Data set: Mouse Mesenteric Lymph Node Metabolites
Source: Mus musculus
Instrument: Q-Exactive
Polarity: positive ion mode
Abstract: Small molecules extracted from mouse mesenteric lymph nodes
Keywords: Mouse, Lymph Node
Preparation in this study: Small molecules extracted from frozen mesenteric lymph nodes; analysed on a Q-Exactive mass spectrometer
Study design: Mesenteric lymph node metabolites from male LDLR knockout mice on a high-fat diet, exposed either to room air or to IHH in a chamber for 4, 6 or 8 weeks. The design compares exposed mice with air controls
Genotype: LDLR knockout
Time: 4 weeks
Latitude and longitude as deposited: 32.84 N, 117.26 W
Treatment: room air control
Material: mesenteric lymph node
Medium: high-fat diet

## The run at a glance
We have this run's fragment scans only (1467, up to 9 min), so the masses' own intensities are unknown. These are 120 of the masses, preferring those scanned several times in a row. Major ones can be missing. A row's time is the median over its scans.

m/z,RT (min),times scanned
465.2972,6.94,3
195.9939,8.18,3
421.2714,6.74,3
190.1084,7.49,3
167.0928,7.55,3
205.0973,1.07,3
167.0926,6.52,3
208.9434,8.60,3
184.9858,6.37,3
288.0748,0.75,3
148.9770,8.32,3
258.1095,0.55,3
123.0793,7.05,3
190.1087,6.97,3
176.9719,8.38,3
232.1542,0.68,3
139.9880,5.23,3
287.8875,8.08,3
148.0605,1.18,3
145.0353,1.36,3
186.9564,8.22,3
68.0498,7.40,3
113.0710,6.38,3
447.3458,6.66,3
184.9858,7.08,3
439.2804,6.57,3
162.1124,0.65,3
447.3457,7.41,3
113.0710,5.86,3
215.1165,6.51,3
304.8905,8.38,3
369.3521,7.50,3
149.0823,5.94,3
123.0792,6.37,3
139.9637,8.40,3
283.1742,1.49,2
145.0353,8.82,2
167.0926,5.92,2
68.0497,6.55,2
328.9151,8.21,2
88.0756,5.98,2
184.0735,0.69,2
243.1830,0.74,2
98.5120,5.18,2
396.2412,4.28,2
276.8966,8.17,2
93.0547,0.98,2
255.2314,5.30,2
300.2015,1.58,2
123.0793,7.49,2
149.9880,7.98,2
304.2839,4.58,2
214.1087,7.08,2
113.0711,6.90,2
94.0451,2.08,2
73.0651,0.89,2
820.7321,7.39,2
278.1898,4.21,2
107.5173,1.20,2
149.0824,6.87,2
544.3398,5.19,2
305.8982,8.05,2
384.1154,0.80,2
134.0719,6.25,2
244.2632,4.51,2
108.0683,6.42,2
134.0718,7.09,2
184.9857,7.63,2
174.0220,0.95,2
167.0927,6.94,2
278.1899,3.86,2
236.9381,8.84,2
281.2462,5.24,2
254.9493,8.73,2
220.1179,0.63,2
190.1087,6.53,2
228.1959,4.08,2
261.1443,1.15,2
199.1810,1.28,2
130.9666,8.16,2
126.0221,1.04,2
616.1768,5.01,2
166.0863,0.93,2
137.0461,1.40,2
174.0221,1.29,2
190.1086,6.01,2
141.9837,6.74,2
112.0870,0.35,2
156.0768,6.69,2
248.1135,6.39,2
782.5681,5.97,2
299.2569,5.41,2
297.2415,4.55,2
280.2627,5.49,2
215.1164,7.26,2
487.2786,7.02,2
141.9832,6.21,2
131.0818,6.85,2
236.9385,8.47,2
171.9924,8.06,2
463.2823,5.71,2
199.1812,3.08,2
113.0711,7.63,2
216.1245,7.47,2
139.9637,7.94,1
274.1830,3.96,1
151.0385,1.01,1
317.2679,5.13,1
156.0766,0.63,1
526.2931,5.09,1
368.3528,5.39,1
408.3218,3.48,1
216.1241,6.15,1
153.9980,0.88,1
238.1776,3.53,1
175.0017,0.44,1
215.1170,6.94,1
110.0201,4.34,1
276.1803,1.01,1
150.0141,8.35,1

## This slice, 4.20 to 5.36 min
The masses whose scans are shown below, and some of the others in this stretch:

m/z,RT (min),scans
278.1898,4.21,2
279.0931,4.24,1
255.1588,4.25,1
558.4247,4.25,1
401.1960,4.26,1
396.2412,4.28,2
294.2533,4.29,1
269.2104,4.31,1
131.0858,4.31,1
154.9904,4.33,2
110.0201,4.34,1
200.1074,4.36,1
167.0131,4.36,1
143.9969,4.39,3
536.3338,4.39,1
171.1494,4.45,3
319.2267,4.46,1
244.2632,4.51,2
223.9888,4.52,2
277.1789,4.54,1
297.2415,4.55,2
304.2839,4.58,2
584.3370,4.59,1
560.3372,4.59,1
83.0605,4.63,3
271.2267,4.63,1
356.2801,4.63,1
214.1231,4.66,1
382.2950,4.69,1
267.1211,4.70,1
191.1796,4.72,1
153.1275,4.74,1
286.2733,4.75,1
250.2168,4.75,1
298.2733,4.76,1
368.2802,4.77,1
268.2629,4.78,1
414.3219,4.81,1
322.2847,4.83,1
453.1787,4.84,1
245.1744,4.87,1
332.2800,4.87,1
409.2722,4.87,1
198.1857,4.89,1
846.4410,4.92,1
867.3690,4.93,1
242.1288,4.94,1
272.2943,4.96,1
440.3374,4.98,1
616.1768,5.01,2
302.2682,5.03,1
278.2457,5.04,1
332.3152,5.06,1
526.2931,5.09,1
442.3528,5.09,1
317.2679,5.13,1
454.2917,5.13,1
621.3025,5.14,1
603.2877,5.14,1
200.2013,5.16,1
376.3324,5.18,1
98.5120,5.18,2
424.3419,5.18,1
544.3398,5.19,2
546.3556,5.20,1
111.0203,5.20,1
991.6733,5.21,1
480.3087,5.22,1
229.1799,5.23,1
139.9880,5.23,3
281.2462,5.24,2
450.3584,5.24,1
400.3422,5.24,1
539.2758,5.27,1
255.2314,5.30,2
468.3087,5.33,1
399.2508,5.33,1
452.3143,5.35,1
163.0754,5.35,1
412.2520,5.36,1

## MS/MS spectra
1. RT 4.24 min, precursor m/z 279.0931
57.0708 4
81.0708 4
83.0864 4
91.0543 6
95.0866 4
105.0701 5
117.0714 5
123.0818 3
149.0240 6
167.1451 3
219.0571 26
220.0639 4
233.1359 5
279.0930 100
Best ion formula, uncertain: C18H16OP+. This scan alone may not settle the call.

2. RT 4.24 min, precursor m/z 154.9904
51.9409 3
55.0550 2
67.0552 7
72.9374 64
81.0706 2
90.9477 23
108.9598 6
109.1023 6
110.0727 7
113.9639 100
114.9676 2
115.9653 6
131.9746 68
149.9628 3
Reads as inorganic or metal-containing ion. Confidence 0.80.

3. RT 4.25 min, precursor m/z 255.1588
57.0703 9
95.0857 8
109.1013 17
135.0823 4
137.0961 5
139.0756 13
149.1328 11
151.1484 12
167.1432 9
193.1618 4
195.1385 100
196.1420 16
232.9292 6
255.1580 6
C14H23O4+; most likely C14H22O4 as [M+H]+. No structure assigned. Confidence 0.90.
Peak assignments:
  57.0703 C4H9+
  95.0857 C7H11+
  109.1013 C8H13+
  137.0961 C9H13O+
  139.0756 C8H11O2+
  149.1328 C11H17+
  151.1484 C11H19+
  167.1432 C11H19O+ loss of C3H4O3
  195.1385 C12H19O2+ loss of C2H4O2
  255.1580 C14H23O4+ precursor

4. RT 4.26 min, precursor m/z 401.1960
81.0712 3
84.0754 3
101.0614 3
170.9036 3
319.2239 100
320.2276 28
Best ion formula, uncertain: C18H34NaO6S+. Confidence 0.58.
Chance of each structure for C18H34O6S [M+Na]+:
  sulfo (Z,12R)-12-hydroxyoctadec-9-enoate, CCCCCCC(O)CC=CCCCCCCCC(=O)OS(=O)(=O)O: 10%
  12-hydroxy-2-sulfooctadec-9-enoic acid, CCCCCCC(O)CC=CCCCCCCC(C(=O)O)S(=O)(=O)O: 3%
  something else: 87%
Peak assignments:
  319.2239 C18H32NaO3+ loss of H2O3S

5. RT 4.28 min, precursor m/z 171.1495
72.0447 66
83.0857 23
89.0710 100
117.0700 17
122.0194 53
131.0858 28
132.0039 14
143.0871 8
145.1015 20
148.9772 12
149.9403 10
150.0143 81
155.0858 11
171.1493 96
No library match. Formula: undetermined. By mass alone: 89.0710 C3H9N2O+, 83.0857 C6H11+, 72.0447 C3H6NO+.

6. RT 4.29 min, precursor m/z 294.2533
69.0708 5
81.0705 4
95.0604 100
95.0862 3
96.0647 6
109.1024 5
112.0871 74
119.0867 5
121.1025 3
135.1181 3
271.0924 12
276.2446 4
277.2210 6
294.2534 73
C17H32N3O+; most likely C17H31N3O as [M+H]+. No structure assigned. Confidence 0.95. Likely class: Fatty Acyls.
Peak assignments:
  69.0708 C5H9+
  81.0705 C6H9+
  95.0604 C5H7N2+
  112.0871 C5H10N3+
  119.0867 C9H11+
  294.2534 C17H32N3O+ precursor

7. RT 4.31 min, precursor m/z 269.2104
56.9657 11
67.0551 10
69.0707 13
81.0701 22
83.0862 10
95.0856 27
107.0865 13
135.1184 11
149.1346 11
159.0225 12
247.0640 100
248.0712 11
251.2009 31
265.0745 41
Best ion formula, uncertain: C16H29O3+. Much of the strong signal is not assigned to this ion.

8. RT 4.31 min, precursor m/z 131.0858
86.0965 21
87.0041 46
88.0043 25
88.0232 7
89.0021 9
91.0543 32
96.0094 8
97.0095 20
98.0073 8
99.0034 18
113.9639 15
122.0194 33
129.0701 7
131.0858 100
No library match. Formula: undetermined. By mass alone: 129.0701 C10H9+, 91.0543 C7H7+.

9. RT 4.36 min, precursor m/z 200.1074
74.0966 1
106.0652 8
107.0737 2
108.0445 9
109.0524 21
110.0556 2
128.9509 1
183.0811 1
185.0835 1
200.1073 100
C13H14NO+; most likely C13H13NO as [M+H]+. No structure assigned. Confidence 0.99.
Chance of each structure for C13H13NO [M+H]+:
  p-(p-Toluidino)phenol, Cc1ccc(Nc2ccc(O)cc2)cc1: 16%
  4-(2-methylanilino)phenol, Cc1ccccc1Nc1ccc(O)cc1: 3%
  something else: 81%
Peak assignments:
  106.0652 C7H8N+ loss of C6H6O
  107.0737 C7H9N+•
  108.0445 C6H6NO+ loss of C7H8
  109.0524 C6H7NO+•
  200.1073 C13H14NO+ precursor

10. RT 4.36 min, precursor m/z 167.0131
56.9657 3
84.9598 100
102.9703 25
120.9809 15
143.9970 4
Reads as inorganic or metal-containing ion. Confidence 0.80.

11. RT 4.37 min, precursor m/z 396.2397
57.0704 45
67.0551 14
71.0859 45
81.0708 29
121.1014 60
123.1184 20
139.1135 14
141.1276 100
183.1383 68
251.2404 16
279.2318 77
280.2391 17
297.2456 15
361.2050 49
Best ion formula, uncertain: C18H38NO6S+. This scan alone may not settle the call. Confidence 0.61.
Peak assignments:
  57.0704 C4H9+
  67.0551 C5H7+
  71.0859 C5H11+
  81.0708 C6H9+
  121.1014 C9H13+
  141.1276 C9H17O+
  183.1383 C11H19O2+
  361.2050 C18H33O5S+ loss of H2O + NH3

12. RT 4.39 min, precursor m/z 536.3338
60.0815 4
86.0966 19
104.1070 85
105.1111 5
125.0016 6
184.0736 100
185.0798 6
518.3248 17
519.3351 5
A weak lead: LPC 18:2;O, C26H50NO8P, [M+H]+. Confidence 0.95.
Peak assignments:
  86.0966 C5H12N+
  104.1070 C5H14NO+
  184.0736 C5H15NO4P+
  518.3248 C26H49NO7P+ loss of H2O

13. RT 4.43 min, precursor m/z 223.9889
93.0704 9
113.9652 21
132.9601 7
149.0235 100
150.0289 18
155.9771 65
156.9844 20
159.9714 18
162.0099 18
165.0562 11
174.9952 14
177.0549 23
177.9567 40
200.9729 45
Reads as inorganic or metal-containing ion. Confidence 0.80.

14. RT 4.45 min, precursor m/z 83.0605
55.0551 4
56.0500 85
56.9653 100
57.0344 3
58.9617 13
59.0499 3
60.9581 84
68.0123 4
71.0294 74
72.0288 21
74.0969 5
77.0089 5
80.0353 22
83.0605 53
Best ion formula, uncertain: C4H7N2+. This spectrum alone may not be enough to confirm it. Much of the strong signal is not assigned to this ion.

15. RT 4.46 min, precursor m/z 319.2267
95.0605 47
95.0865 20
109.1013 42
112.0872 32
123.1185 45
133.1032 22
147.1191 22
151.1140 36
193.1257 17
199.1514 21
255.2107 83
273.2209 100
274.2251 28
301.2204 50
Ion formula C20H31O3+; adduct and structure open. This scan alone may not settle the call.

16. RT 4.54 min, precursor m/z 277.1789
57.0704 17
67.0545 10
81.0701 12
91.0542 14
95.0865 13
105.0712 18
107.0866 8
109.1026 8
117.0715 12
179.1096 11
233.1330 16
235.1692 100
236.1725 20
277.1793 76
C17H25O3+; most likely C17H24O3 as [M+H]+. No structure assigned. Confidence 0.84.
Chance of each structure for C17H24O3 [M+H]+:
  (2,6-ditert-butyl-4-formylphenyl) acetate, CC(=O)Oc1c(C(C)(C)C)cc(C=O)cc1C(C)(C)C: 30%
  (6-tert-butyl-2,2,4-trimethyl-3H-1-benzofuran-5-yl) acetate, CC(=O)Oc1c(C(C)(C)C)cc2c(c1C)CC(C)(C)O2: 4%
  (2,4-ditert-butyl-6-formylphenyl) acetate, CC(=O)Oc1c(C=O)cc(C(C)(C)C)cc1C(C)(C)C: 4%
  CC(=O)OC=C1C=C(C(C)(C)C)C(=O)C(C(C)(C)C)=C1: 3%
  something else: 59%
Peak assignments:
  57.0704 C4H9+
  67.0545 C5H7+
  81.0701 C6H9+
  91.0542 C7H7+
  95.0865 C7H11+
  107.0866 C8H11+
  235.1692 C15H23O2+ loss of C2H2O
  277.1793 C17H25O3+ precursor

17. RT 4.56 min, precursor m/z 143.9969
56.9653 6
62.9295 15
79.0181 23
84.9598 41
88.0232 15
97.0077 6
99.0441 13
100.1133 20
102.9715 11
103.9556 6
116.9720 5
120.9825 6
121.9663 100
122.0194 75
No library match. Formula: undetermined. By mass alone: 79.0181 C5H3O+.

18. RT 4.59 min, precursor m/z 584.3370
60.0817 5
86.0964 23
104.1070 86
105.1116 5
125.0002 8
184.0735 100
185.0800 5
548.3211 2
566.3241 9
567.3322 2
A weak lead: LPC 22:6;O, C30H50NO8P, [M+H]+. Confidence 0.59.
Peak assignments:
  60.0817 C3H10N+
  86.0964 C5H12N+
  104.1070 C5H14NO+
  125.0002 C2H6O4P+
  184.0735 C5H15NO4P+
  185.0800 C9H13O4+
  566.3241 C30H49NO7P+ loss of H2O

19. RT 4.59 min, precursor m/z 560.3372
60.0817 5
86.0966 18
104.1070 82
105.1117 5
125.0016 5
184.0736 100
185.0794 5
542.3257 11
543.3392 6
C28H51NO8P+; most likely C28H50NO8P as [M+H]+. No structure assigned. Confidence 0.84. Likely class: Glycerophospholipids. This scan alone may not settle the call.
Peak assignments:
  60.0817 C3H10N+
  86.0966 C5H12N+
  104.1070 C5H14NO+
  184.0736 C5H15NO4P+
  542.3257 C28H49NO7P+ loss of H2O

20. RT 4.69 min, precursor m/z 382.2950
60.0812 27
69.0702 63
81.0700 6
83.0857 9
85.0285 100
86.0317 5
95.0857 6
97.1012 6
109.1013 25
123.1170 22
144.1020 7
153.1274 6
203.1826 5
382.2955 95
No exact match. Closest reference: CAR 18:2 ([M+H]+ 424.3421), shifted by -42.0470 (-C3H6). Formula C22H39NO4, [M+H]+. Reads as C3H6 fewer (shorter chain). The formula is firmer than the structure.
Peak assignments:
  60.0812 C3H10N+
  69.0702 C5H9+
  81.0700 C6H9+
  83.0857 C6H11+
  85.0285 C4H5O2+
  95.0857 C7H11+
  97.1012 C7H13+
  109.1013 C8H13+
  123.1170 C9H15+
  144.1020 C7H14NO2+
  382.2955 C22H40NO4+ precursor

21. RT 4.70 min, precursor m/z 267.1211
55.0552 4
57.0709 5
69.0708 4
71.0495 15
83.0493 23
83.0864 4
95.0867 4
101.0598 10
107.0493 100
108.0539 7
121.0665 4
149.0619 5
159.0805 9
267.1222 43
Ion formula C14H19O5+; adduct and structure open. Confidence 0.99.
Peak assignments:
  55.0552 C4H7+
  57.0709 C4H9+
  69.0708 C5H9+
  71.0495 C4H7O+
  83.0493 C5H7O+
  83.0864 C6H11+
  95.0867 C7H11+
  101.0598 C5H9O2+
  107.0493 C7H7O+
  159.0805 C11H11O+
  267.1222 C14H19O5+ precursor

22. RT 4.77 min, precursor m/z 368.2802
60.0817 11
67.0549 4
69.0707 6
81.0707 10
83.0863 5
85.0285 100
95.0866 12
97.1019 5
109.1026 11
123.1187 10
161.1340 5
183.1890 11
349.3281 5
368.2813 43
Ion formula C21H38NO4+; adduct and structure open. Confidence 1.00. Likely class: Fatty Acyls.
Peak assignments:
  60.0817 C3H10N+
  67.0549 C5H7+
  69.0707 C5H9+
  81.0707 C6H9+
  83.0863 C6H11+
  85.0285 C4H5O2+
  95.0866 C7H11+
  97.1019 C7H13+
  368.2813 C21H38NO4+ precursor

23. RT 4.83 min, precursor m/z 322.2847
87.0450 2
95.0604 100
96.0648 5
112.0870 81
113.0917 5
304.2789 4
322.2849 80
C19H36N3O+; most likely C19H35N3O as [M+H]+. No structure assigned. Confidence 1.00. Likely class: Fatty Acyls.
Chance of each structure for C19H35N3O [M+H]+:
  histamine-C14:0, CCCCCCCCCCCCCC(=O)NCCc1ncc[nH]1: 17%
  something else: 83%
Peak assignments:
  95.0604 C5H7N2+
  112.0870 C5H10N3+
  322.2849 C19H36N3O+ precursor

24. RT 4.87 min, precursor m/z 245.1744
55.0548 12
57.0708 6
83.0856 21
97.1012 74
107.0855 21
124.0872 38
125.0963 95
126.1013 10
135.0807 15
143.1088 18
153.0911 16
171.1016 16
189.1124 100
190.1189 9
C13H25O4+; most likely C13H24O4 as [M+H]+. No structure assigned. Confidence 0.98. Likely class: Fatty Acyls.
Chance of each structure for C13H24O4 [M+H]+:
  9-butoxy-9-oxononanoic acid, CCCCOC(=O)CCCCCCCC(=O)O (in silico): 16%
  something else: 84%
Peak assignments:
  55.0548 C4H7+
  57.0708 C4H9+
  83.0856 C6H11+
  97.1012 C7H13+
  107.0855 C8H11+
  125.0963 C8H13O+
  171.1016 C9H15O3+ loss of C4H10O
  189.1124 C9H17O4+ loss of C4H8

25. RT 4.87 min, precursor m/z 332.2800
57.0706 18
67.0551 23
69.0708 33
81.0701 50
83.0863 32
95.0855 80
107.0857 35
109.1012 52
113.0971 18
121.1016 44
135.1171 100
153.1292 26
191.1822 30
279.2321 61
C18H38NO4+; most likely C18H34O4 as [M+NH4]+. No structure assigned. Confidence 0.95.
Peak assignments:
  57.0706 C4H9+
  67.0551 C5H7+
  69.0708 C5H9+
  81.0701 C6H9+
  83.0863 C6H11+
  95.0855 C7H11+
  107.0857 C8H11+
  109.1012 C8H13+
  113.0971 C7H13O+
  121.1016 C9H13+
  135.1171 C10H15+
  279.2321 C18H31O2+ loss of 2 H2O + NH3

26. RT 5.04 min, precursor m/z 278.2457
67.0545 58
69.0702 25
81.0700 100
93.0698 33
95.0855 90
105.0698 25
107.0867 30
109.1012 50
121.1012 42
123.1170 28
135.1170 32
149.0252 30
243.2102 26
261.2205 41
Likely the lipid FA 18:3 amide (C18H31NO, [M+H]+). Confidence 0.72.
Peak assignments:
  67.0545 C5H7+
  69.0702 C5H9+
  81.0700 C6H9+
  93.0698 C7H9+
  95.0855 C7H11+
  105.0698 C8H9+
  107.0867 C8H11+
  109.1012 C8H13+
  121.1012 C9H13+
  123.1170 C9H15+
  135.1170 C10H15+
  243.2102 C18H27+ loss of H2O + NH3
  261.2205 C18H29O+ loss of NH3

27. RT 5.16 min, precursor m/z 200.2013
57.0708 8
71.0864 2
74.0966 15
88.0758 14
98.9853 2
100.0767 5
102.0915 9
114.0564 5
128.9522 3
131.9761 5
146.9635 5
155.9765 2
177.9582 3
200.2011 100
C12H26NO+; most likely C12H25NO as [M+H]+. No structure assigned. Confidence 0.97.
Peak assignments:
  57.0708 C4H9+
  71.0864 C5H11+
  74.0966 C4H12N+
  88.0758 C4H10NO+
  100.0767 C5H10NO+
  102.0915 C5H12NO+ loss of C7H14
  200.2011 C12H26NO+ precursor

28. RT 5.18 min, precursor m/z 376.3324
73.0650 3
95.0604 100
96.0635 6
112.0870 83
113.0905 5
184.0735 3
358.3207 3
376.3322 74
C23H42N3O+; most likely C23H41N3O as [M+H]+. No structure assigned. Confidence 0.98.
Peak assignments:
  95.0604 C5H7N2+
  112.0870 C5H10N3+
  376.3322 C23H42N3O+ precursor

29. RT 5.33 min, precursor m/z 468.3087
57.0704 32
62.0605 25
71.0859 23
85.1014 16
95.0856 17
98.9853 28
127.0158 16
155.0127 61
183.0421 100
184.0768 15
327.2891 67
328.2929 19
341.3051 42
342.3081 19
Ion formula C22H47NO7P+; adduct and structure open. Confidence 0.99. Likely class: Glycerophospholipids.
Peak assignments:
  57.0704 C4H9+
  62.0605 C2H8NO+
  71.0859 C5H11+
  85.1014 C6H13+
  95.0856 C7H11+
  98.9853 H4O4P+
  127.0158 C2H8O4P+
  183.0421 C5H12O5P+
  184.0768 C12H10NO+
  327.2891 C20H39O3+
  341.3051 C21H41O3+

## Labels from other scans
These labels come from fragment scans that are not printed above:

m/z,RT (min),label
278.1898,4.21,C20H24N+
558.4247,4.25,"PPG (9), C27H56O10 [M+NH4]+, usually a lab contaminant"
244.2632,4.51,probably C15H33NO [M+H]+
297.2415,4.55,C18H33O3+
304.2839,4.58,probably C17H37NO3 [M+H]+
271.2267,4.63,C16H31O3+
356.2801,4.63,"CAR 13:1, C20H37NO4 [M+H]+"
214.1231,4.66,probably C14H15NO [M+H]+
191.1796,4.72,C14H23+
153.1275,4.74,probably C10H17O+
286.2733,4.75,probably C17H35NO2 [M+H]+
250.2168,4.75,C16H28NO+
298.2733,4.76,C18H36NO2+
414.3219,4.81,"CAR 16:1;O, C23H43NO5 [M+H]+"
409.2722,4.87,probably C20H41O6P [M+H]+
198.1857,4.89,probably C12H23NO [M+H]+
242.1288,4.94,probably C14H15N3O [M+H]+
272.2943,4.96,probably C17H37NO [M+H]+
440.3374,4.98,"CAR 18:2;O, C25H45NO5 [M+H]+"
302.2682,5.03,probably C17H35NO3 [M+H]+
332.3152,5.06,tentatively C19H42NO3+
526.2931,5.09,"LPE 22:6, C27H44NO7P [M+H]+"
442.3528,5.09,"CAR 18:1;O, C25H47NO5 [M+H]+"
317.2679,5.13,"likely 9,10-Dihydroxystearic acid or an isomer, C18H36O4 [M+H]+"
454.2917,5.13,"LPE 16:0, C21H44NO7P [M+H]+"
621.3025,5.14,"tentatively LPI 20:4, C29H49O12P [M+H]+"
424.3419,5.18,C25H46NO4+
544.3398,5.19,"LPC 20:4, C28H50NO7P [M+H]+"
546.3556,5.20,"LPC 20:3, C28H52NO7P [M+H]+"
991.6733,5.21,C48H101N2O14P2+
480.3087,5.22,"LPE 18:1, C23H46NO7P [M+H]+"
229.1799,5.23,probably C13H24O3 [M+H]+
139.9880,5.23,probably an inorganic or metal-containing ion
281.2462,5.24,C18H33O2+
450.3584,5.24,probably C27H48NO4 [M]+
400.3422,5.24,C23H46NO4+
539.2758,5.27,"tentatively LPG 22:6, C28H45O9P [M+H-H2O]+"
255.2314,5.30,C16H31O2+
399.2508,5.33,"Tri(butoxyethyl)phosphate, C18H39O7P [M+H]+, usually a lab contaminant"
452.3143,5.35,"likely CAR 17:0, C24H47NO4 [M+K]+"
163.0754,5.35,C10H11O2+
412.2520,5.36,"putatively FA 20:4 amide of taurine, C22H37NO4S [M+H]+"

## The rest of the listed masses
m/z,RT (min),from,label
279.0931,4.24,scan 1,tentatively C18H16OP+
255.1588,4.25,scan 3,probably C14H22O4 [M+H]+
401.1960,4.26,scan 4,tentatively C18H34NaO6S+
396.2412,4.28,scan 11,tentatively C18H38NO6S+
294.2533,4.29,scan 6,probably C17H31N3O [M+H]+
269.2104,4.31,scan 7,tentatively C16H29O3+ (the spectrum may be mixed)
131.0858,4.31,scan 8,not assigned
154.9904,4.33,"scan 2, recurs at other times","probably an inorganic or metal-containing ion (perhaps background, or a peak's tail)"
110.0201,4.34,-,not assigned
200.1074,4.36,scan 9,probably C13H13NO [M+H]+
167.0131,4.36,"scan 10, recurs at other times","probably an inorganic or metal-containing ion (perhaps background, or a peak's tail)"
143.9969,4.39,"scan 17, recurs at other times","not assigned (perhaps background, or a peak's tail)"
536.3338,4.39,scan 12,"tentatively LPC 18:2;O, C26H50NO8P [M+H]+"
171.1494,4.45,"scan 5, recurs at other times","not assigned (perhaps background, or a peak's tail)"
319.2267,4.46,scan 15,probably C20H31O3+
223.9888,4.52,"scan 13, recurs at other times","probably an inorganic or metal-containing ion (perhaps background, or a peak's tail)"
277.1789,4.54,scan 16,probably C17H24O3 [M+H]+
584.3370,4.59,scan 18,"tentatively LPC 22:6;O, C30H50NO8P [M+H]+"
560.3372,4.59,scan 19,probably C28H50NO8P [M+H]+
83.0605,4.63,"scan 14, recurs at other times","tentatively C4H7N2+ (the spectrum may be mixed) (perhaps background, or a peak's tail)"
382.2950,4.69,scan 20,probably C22H39NO4 [M+H]+
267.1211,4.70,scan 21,C14H19O5+
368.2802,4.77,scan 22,C21H38NO4+
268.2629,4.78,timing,probably [M+H-H2O]+ of the molecule that gives 286.2733 (C17H35NO2)
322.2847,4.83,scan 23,probably C19H35N3O [M+H]+
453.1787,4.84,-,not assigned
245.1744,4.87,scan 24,probably C13H24O4 [M+H]+
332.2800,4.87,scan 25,probably C18H34O4 [M+NH4]+
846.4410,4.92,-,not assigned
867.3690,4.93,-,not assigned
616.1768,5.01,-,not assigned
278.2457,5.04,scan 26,"likely FA 18:3 amide, C18H31NO [M+H]+"
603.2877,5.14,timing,probably [M+H-H2O]+ of the molecule that gives 621.3025 (tentatively LPI 20:4)
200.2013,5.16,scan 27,probably C12H25NO [M+H]+
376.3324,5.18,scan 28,probably C23H41N3O [M+H]+
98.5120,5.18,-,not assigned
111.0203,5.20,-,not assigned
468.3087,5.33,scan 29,C22H47NO7P+

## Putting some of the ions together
- At 4.75 min, 2 masses probably come from one molecule, C17H35NO2: 286.2733 [M+H]+ and 268.2629 [M+H-H2O]+.
- At 5.14 min, 2 masses probably come from one molecule, tentatively LPI 20:4 (C29H49O12P): 621.3025 [M+H]+ and 603.2877 [M+H-H2O]+.